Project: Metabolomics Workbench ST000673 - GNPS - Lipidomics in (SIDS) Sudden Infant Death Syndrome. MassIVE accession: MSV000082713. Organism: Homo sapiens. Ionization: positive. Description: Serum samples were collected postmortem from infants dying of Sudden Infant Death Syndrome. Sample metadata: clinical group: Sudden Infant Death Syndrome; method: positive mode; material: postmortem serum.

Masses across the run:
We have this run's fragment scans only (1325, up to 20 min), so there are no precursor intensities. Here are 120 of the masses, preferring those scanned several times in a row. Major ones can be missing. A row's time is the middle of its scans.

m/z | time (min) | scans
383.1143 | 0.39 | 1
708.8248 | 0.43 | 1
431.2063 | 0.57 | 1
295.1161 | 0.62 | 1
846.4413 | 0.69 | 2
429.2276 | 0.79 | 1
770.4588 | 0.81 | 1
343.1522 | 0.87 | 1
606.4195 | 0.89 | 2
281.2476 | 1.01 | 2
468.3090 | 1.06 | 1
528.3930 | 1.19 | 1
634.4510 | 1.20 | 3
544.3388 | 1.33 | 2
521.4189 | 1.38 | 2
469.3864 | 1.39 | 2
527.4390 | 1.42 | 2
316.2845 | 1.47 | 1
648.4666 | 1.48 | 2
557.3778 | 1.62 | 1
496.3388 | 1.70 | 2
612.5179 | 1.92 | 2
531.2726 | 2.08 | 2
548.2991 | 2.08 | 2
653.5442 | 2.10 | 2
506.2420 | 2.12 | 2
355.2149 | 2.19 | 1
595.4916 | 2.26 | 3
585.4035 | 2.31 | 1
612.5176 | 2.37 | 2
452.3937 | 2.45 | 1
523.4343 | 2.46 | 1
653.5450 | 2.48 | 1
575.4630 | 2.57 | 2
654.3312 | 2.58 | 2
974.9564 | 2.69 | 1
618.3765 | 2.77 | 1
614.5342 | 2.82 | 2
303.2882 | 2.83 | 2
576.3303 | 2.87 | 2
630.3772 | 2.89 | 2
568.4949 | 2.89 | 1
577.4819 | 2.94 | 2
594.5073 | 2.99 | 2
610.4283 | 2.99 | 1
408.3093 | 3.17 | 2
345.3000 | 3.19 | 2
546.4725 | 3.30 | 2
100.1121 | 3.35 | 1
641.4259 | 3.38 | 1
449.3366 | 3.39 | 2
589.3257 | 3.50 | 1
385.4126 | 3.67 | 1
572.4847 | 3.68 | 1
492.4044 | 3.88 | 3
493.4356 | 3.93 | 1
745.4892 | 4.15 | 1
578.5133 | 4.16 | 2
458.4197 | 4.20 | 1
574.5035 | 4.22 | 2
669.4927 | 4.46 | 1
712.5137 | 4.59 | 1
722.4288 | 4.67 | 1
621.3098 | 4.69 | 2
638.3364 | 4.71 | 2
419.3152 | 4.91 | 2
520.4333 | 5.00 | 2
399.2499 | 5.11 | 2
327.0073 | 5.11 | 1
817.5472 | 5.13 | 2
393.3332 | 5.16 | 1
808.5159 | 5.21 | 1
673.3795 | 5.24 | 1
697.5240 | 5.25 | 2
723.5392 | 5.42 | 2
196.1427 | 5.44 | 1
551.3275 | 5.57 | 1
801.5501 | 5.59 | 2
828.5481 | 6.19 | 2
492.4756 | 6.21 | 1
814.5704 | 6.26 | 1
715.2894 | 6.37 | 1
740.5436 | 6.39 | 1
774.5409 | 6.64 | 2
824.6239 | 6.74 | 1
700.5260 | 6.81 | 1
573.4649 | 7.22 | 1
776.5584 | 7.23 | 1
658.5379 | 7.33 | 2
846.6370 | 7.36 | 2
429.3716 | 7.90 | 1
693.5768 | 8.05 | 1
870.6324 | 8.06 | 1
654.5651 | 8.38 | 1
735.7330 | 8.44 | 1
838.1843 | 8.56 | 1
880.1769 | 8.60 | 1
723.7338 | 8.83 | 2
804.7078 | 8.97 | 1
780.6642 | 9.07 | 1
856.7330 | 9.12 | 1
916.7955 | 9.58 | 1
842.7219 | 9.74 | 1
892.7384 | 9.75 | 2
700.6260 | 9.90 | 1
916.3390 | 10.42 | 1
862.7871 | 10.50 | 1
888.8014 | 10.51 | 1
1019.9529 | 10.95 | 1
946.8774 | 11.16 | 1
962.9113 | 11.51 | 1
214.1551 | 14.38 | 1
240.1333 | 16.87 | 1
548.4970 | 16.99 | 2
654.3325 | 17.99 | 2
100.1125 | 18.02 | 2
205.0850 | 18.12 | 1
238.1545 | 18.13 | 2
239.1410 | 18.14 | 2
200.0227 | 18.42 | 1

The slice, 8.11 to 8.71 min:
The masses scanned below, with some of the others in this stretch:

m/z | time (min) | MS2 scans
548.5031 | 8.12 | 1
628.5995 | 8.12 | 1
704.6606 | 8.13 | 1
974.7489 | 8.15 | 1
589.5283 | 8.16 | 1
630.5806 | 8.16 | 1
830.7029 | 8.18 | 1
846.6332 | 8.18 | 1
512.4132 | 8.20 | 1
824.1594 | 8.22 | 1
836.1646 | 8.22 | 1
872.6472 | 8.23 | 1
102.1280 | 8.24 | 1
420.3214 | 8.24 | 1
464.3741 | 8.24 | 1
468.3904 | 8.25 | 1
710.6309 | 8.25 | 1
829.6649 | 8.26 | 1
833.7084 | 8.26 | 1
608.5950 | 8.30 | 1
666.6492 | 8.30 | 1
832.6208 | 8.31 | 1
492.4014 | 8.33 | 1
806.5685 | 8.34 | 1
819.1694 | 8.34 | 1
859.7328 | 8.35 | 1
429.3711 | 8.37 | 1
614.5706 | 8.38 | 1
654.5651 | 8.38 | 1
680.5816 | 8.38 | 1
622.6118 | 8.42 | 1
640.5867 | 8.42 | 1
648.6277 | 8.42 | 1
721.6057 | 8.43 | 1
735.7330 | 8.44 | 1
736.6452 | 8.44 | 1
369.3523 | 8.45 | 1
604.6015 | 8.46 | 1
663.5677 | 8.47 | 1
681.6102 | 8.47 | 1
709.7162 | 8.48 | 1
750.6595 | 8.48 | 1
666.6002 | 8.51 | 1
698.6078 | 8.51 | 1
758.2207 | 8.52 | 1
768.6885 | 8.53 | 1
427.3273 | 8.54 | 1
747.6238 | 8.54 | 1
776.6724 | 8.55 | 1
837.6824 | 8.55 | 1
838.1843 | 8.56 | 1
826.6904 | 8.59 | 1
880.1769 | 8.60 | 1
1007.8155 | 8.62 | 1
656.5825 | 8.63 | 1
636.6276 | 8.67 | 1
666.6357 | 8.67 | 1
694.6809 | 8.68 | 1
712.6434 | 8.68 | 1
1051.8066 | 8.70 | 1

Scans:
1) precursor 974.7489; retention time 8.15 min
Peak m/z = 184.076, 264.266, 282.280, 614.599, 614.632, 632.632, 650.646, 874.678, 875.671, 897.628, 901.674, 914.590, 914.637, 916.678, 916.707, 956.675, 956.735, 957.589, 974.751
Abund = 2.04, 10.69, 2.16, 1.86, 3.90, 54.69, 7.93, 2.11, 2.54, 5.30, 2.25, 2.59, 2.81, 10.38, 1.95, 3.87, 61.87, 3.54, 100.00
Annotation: Ion C54H104NO13+, likely [M+H]+ of C54H103NO13; structure open.
Assigned peaks: m/z 974.751 C54H104NO13+ (precursor); m/z 956.735 C54H102NO12+ (H2O lost); m/z 916.678 C50H94NO13+ (C4H10 lost); m/z 650.646 C42H84NO3+; m/z 632.632 C42H82NO2+

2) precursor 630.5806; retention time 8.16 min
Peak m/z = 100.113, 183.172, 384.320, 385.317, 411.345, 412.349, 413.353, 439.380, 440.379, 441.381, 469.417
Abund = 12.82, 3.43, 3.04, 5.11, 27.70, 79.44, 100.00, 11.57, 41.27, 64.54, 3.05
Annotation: The ion is C39H77NNaO3+. Another ion of the same compound would help confirm this. Some main peaks are unassigned, so the spectrum may be mixed.

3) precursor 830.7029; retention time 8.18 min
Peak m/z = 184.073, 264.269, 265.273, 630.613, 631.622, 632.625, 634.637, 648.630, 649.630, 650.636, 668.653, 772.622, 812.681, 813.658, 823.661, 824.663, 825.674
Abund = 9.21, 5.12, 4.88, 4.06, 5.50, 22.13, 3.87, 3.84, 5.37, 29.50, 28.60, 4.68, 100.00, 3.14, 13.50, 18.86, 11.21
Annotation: The ion is C48H96NO9+.

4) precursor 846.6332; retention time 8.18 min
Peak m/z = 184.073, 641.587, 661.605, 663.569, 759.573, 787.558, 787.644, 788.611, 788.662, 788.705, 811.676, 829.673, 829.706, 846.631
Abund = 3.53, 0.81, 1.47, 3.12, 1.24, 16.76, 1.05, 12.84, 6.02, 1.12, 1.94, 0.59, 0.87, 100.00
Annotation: Ion C48H90NNaO7P+, likely [M+Na]+ of C48H90NO7P; structure open.
Assigned peaks: m/z 846.631 C48H90NNaO7P+ (precursor); m/z 787.558 C45H81NaO7P+ (C3H9N lost); m/z 759.573 C46H80O6P+

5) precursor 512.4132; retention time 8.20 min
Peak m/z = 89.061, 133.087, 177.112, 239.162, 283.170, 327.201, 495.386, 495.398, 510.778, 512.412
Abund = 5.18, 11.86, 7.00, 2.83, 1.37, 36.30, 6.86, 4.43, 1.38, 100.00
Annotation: Ion C26H58NO8+, likely [M+NH4]+ of C26H54O8; structure open. Class: Organooxygen compounds.
Assigned peaks: m/z 512.412 C26H58NO8+ (precursor); m/z 495.386 C26H55O8+ (NH3 lost); m/z 327.201 C14H31O8+; m/z 177.112 C8H17O4+; m/z 133.087 C6H13O3+
Ranked candidates for C26H54O8 [M+NH4]+: Dodecylheptaglycol, CCCCCCCCCCCCOCCOCCOCCOCCOCCOCCOCCO: 0.14; CCCCCCCCCCC(C)OCCOCCOCCOCCOCCOCCOCCO (in silico): 0.07; CCCCCCCC(CCCC)OCCOCCOCCOCCOCCOCCOCCO: 0.06; something else: 0.73

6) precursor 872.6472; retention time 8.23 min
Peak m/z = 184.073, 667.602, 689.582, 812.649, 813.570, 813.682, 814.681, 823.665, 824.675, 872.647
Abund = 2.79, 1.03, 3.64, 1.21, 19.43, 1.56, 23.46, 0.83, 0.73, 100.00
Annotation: The ion is C50H92NNaO7P+.

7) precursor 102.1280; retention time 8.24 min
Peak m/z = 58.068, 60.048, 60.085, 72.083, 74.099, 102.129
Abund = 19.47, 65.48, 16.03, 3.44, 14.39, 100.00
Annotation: Ion formula probably C6H16N+. Some main peaks are unassigned, so the spectrum may be mixed.

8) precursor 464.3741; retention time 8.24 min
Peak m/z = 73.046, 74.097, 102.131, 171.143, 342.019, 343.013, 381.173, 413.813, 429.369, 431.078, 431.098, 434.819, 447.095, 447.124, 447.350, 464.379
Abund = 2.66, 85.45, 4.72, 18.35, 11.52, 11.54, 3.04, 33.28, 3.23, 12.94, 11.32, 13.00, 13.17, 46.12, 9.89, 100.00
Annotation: Mass differences fit NH3 to 447.350. Small ions: 74.097 C4H12N+.

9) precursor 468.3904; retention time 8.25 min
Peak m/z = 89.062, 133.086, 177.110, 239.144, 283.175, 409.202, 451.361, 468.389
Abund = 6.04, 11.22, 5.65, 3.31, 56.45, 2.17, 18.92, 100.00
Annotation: [M+NH4]+ of C24H50O7; a weak lead is Hexaethylene glycol monododecyl ether, CCCCCCCCCCCCOCCOCCOCCOCCOCCOCCO or something close to it. Class: Organooxygen compounds.
Assigned peaks: m/z 468.389 C24H54NO7+ (precursor); m/z 451.361 C24H51O7+ (NH3 lost); m/z 283.175 C12H27O7+
Ranked candidates for C24H50O7 [M+NH4]+: Hexaethylene glycol monododecyl ether, CCCCCCCCCCCCOCCOCCOCCOCCOCCOCCO: 0.27; CCCCCCCCCCC(C)OCCOCCOCCOCCOCCOCCO (in silico): 0.04; CCCCCCCC(CCCC)OCCOCCOCCOCCOCCOCCO: 0.03; something else: 0.66

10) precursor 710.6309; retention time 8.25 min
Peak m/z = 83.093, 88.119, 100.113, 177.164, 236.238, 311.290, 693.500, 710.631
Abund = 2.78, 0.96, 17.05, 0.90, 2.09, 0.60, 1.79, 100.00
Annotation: Small ions: 100.113 C6H14N+. Formula candidates: C43H84NO6+, score 0.39.

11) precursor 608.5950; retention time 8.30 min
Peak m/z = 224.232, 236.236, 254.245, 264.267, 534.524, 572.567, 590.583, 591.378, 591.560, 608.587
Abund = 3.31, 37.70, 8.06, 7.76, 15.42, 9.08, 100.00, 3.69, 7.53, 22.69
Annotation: Tentatively the lipid Cer 39:1;O2 (C39H77NO3, [M+H]+). A better scan would help confirm this.
Assigned peaks: m/z 590.583 C39H76NO2+ (H2O lost); m/z 534.524 C35H68NO2+ (C4H10O lost); m/z 264.267 C18H34N+; m/z 236.236 C16H30N+

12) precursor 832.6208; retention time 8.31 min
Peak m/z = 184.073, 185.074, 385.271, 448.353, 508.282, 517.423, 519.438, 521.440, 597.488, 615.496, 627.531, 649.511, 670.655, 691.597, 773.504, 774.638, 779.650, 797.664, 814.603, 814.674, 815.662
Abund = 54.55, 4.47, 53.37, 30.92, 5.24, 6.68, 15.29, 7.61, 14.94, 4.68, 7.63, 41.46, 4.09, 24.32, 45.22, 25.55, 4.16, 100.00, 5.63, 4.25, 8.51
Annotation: Level 4: C49H87NO7P+.
Assigned peaks: m/z 649.511 C42H67NO4+•; m/z 519.438 C33H59O4+; m/z 517.423 C33H57O4+; m/z 508.282 C27H43NO6P+; m/z 448.353 C24H51NO4P+; m/z 184.073 C5H15NO4P+

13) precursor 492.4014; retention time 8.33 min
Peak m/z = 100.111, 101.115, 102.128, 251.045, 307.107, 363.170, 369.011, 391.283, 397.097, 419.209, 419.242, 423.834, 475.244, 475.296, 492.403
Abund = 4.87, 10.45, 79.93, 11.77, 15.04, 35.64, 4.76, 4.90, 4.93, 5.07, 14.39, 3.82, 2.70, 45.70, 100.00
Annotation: Small ions: 102.128 C6H16N+, 100.111 C6H14N+.

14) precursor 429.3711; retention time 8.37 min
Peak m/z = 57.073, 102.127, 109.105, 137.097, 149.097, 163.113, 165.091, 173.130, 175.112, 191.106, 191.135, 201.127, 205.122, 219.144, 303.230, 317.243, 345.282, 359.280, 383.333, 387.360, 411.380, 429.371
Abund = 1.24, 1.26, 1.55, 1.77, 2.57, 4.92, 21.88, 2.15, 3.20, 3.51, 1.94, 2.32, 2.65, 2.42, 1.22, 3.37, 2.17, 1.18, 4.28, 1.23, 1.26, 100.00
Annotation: The ion is C29H49O2+. A better scan would help confirm this.
Assigned peaks: m/z 429.371 C29H49O2+ (precursor); m/z 387.360 C27H47O+ (C2H2O lost); m/z 383.333 C27H43O+ (C2H6O lost); m/z 303.230 C20H31O2+; m/z 205.122 C13H17O2+; m/z 201.127 C14H17O+; m/z 191.106 C12H15O2+; m/z 175.112 C12H15O+; m/z 165.091 C10H13O2+; m/z 163.113 C11H15O+; m/z 149.097 C10H13O+; m/z 137.097 C9H13O+

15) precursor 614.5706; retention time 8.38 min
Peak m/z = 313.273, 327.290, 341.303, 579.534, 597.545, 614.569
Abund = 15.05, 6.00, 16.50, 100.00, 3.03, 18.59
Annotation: Ion C37H76NO5+, likely [M+NH4]+ of C37H72O5; structure open. Class: Glycerolipids.
Assigned peaks: m/z 614.569 C37H76NO5+ (precursor); m/z 579.534 C37H71O4+ (H2O + NH3 lost); m/z 341.303 C21H41O3+; m/z 327.290 C20H39O3+; m/z 313.273 C19H37O3+

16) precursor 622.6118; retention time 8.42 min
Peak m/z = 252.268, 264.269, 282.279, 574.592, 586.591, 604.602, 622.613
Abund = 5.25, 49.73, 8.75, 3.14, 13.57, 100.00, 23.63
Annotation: Cer 18:1;O2/22:0, C40H79NO3, [M+H]+; ceramide by its class-specific fragments.
Assigned peaks: m/z 622.613 C40H80NO3+ (precursor); m/z 604.602 C40H78NO2+ (H2O lost); m/z 586.591 C40H76NO+ (2 H2O lost); m/z 282.279 C18H36NO+; m/z 264.269 C18H34N+; m/z 252.268 C17H34N+

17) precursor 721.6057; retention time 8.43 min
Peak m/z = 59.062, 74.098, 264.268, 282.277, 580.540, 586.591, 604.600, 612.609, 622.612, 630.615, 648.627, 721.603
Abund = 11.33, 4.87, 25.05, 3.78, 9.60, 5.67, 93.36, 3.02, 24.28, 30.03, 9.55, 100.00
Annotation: Ion formula probably C43H81N2O6+. Another ion of the same compound would help confirm this.
Assigned peaks: m/z 721.603 C43H81N2O6+ (precursor); m/z 630.615 C42H80NO2+ (CHNO4 lost); m/z 622.612 C40H80NO3+ (C3HNO3 lost); m/z 604.600 C40H78NO2+; m/z 586.591 C40H76NO+; m/z 282.277 C18H36NO+; m/z 264.268 C18H34N+

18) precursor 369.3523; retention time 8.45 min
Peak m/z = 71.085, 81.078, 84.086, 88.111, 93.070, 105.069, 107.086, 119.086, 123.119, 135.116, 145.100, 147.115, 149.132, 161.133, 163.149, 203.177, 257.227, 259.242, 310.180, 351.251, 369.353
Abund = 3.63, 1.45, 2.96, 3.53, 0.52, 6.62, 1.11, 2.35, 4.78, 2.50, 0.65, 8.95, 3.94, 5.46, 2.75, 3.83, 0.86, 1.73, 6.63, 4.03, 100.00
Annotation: Ion formula probably C27H45+. Possibly formed in the source.

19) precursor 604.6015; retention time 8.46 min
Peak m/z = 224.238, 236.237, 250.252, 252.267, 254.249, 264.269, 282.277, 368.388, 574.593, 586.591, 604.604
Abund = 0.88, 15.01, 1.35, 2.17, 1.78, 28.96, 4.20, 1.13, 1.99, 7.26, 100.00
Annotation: Comes out with scan 16, and together they fit one molecule, C40H79NO3, as [M+H]+ there and [M+H-H2O]+ here. That would make the ion C40H78NO2+.
Assigned peaks: m/z 604.604 C40H78NO2+ (precursor); m/z 586.591 C40H76NO+ (H2O lost); m/z 574.593 C39H76NO+ (CH2O lost); m/z 282.277 C18H36NO+; m/z 264.269 C18H34N+; m/z 254.249 C16H32NO+; m/z 252.267 C17H34N+; m/z 250.252 C17H32N+; m/z 236.237 C16H30N+

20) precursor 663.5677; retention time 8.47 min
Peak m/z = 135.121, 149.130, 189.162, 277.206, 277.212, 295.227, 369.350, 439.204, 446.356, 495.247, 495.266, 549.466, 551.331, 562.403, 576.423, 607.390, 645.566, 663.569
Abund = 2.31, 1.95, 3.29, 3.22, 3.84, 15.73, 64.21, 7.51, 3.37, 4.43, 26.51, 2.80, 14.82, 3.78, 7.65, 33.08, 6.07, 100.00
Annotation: Ion C45H75O3+, likely [M+H]+ of C45H74O3; structure open.

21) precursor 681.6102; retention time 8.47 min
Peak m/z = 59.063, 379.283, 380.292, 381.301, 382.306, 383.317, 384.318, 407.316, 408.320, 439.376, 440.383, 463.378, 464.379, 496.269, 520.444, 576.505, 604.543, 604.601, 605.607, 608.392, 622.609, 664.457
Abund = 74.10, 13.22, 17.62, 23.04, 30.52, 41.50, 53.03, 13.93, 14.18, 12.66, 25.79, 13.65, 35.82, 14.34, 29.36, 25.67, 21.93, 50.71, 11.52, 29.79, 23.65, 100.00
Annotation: Ion formula probably C41H81N2O5+. Another ion of the same compound would help confirm this.

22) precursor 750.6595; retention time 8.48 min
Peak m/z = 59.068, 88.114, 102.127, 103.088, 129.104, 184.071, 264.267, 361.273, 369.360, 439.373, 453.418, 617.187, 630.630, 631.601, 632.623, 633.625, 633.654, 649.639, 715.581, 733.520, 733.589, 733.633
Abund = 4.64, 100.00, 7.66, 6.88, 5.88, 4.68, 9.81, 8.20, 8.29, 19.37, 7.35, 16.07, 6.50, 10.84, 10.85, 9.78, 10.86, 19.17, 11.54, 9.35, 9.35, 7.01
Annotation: Ion formula probably C46H88NO6+.

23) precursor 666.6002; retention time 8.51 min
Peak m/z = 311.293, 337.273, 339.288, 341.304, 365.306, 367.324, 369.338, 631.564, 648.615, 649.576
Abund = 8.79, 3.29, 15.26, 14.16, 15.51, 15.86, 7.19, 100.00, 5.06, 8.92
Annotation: Ion C41H80NO5+, likely [M+NH4]+ of C41H76O5; structure open. Class: Glycerolipids.
Assigned peaks: m/z 649.576 C41H77O5+ (NH3 lost); m/z 631.564 C41H75O4+ (H2O + NH3 lost); m/z 369.338 C23H45O3+; m/z 365.306 C23H41O3+; m/z 341.304 C21H41O3+; m/z 339.288 C21H39O3+; m/z 311.293 C20H39O2+

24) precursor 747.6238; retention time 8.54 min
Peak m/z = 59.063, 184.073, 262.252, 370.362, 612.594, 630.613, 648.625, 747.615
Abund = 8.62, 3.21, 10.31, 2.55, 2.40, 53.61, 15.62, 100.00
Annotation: Formula candidates: C45H83N2O6+, score 0.09.

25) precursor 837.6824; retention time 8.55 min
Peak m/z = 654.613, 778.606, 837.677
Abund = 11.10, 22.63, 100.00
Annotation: Lipid SM 42:1;O2 (C47H95N2O6P, [M+Na]+); chains and positions are not fixed.
Assigned peaks: m/z 837.677 C47H95N2NaO6P+ (precursor); m/z 778.606 C44H86NNaO6P+ (C3H9N lost)

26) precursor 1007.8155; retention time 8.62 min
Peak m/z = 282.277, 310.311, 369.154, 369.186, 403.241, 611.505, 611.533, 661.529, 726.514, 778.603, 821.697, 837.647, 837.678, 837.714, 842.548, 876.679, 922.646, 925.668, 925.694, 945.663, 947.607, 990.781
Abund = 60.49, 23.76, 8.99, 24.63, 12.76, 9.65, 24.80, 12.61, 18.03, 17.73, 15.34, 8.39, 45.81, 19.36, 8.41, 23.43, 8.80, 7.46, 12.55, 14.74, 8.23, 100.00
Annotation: Ion formula probably C59H112N2O8P+. Class: Glycerophospholipids.
Assigned peaks: m/z 990.781 C59H109NO8P+ (NH3 lost); m/z 876.679 C52H95NO7P+; m/z 837.647 C48H90N2O7P+; m/z 726.514 C41H75O8P+•; m/z 369.186 C26H25O2+; m/z 310.311 C20H40NO+; m/z 282.277 C18H36NO+

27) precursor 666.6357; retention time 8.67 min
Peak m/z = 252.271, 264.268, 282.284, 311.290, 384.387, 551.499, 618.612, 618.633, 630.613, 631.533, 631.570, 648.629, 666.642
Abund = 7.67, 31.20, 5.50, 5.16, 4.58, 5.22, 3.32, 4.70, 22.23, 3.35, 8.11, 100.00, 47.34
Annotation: Mass differences fit H2O to 648.629, 2 H2O to 630.613. Formula candidates: C42H84NO4+, score 0.91. The first would be C42H83NO4 as [M+H]+. Under C42H84NO4+: fragment formulas: 648.629 C42H82NO3+, 551.499 C35H67O4+, 264.268 C18H34N+. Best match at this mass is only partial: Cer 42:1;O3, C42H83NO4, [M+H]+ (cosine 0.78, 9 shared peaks).

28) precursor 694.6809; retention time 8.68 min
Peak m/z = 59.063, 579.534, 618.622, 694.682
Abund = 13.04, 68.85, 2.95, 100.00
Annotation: Likely inorganic or metal-containing ion.

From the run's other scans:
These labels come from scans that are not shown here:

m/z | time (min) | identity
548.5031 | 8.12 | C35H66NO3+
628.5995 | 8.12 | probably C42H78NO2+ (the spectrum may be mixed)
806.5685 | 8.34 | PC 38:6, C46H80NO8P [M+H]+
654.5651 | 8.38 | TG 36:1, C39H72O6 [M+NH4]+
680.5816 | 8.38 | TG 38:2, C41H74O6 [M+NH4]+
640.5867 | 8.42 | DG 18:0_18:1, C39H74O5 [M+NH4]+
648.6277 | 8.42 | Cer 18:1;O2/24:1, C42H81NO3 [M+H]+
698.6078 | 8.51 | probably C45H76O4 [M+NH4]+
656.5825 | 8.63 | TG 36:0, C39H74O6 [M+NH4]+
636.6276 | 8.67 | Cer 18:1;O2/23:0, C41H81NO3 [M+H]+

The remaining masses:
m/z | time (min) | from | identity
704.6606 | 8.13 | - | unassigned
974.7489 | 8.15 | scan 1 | probably C54H103NO13 [M+H]+
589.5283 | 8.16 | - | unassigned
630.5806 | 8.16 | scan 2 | probably C39H77NNaO3+ (the spectrum may be mixed)
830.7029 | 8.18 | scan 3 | probably C48H96NO9+
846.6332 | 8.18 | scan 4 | probably C48H90NO7P [M+Na]+
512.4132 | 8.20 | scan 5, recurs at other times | probably C26H54O8 [M+NH4]+ (perhaps background, or a peak's tail)
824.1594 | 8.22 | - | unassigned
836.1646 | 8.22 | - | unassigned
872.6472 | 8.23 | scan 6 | probably C50H92NNaO7P+
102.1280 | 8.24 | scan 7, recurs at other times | tentatively C6H16N+ (the spectrum may be mixed) (perhaps background, or a peak's tail)
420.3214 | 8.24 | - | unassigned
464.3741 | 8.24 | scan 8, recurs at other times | unassigned (perhaps background, or a peak's tail)
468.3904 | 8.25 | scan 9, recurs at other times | tentatively Hexaethylene glycol monododecyl ether or an isomer, C24H50O7 [M+NH4]+, usually a lab contaminant (perhaps background, or a peak's tail)
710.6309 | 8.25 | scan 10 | unassigned
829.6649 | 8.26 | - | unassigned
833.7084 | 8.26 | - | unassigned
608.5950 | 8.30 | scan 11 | tentatively Cer 39:1;O2, C39H77NO3 [M+H]+
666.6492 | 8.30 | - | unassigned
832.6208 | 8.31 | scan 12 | C49H87NO7P+
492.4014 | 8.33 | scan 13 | unassigned
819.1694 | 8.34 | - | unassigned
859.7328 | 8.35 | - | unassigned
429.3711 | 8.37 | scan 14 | probably C29H49O2+
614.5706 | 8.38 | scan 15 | probably C37H72O5 [M+NH4]+
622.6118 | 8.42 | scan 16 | Cer 18:1;O2/22:0, C40H79NO3 [M+H]+
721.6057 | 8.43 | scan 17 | tentatively C43H81N2O6+
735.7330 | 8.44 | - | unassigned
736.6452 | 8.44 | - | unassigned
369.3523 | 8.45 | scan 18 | tentatively C27H45+
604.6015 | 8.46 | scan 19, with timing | probably [M+H-H2O]+ of the molecule that gives 622.6118 (Cer 18:1;O2/22:0)
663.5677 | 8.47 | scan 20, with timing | probably [M+H-H2O]+ of the molecule that gives 698.6078 (C45H76O4)
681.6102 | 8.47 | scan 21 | tentatively C41H81N2O5+
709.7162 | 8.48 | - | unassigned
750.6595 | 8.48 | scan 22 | tentatively C46H88NO6+
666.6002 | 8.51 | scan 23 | probably C41H76O5 [M+NH4]+
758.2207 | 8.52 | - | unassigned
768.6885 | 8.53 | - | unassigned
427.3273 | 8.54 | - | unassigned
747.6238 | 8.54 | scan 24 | unassigned
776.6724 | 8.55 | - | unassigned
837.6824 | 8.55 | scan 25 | SM 42:1;O2, C47H95N2O6P [M+Na]+
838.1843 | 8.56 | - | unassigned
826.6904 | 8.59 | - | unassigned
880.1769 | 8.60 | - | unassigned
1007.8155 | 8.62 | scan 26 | tentatively C59H112N2O8P+
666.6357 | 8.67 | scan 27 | unassigned
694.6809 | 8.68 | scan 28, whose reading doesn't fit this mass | unassigned
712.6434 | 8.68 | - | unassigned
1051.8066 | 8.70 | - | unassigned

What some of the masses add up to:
- At 8.42 min, 2 masses probably come from one molecule, Cer 18:1;O2/22:0 (C40H79NO3): 622.6118 [M+H]+ and 604.6015 [M+H-H2O]+.
- At 8.51 min, 2 masses probably come from one molecule, C45H76O4: 698.6078 [M+NH4]+ and 663.5677 [M+H-H2O]+.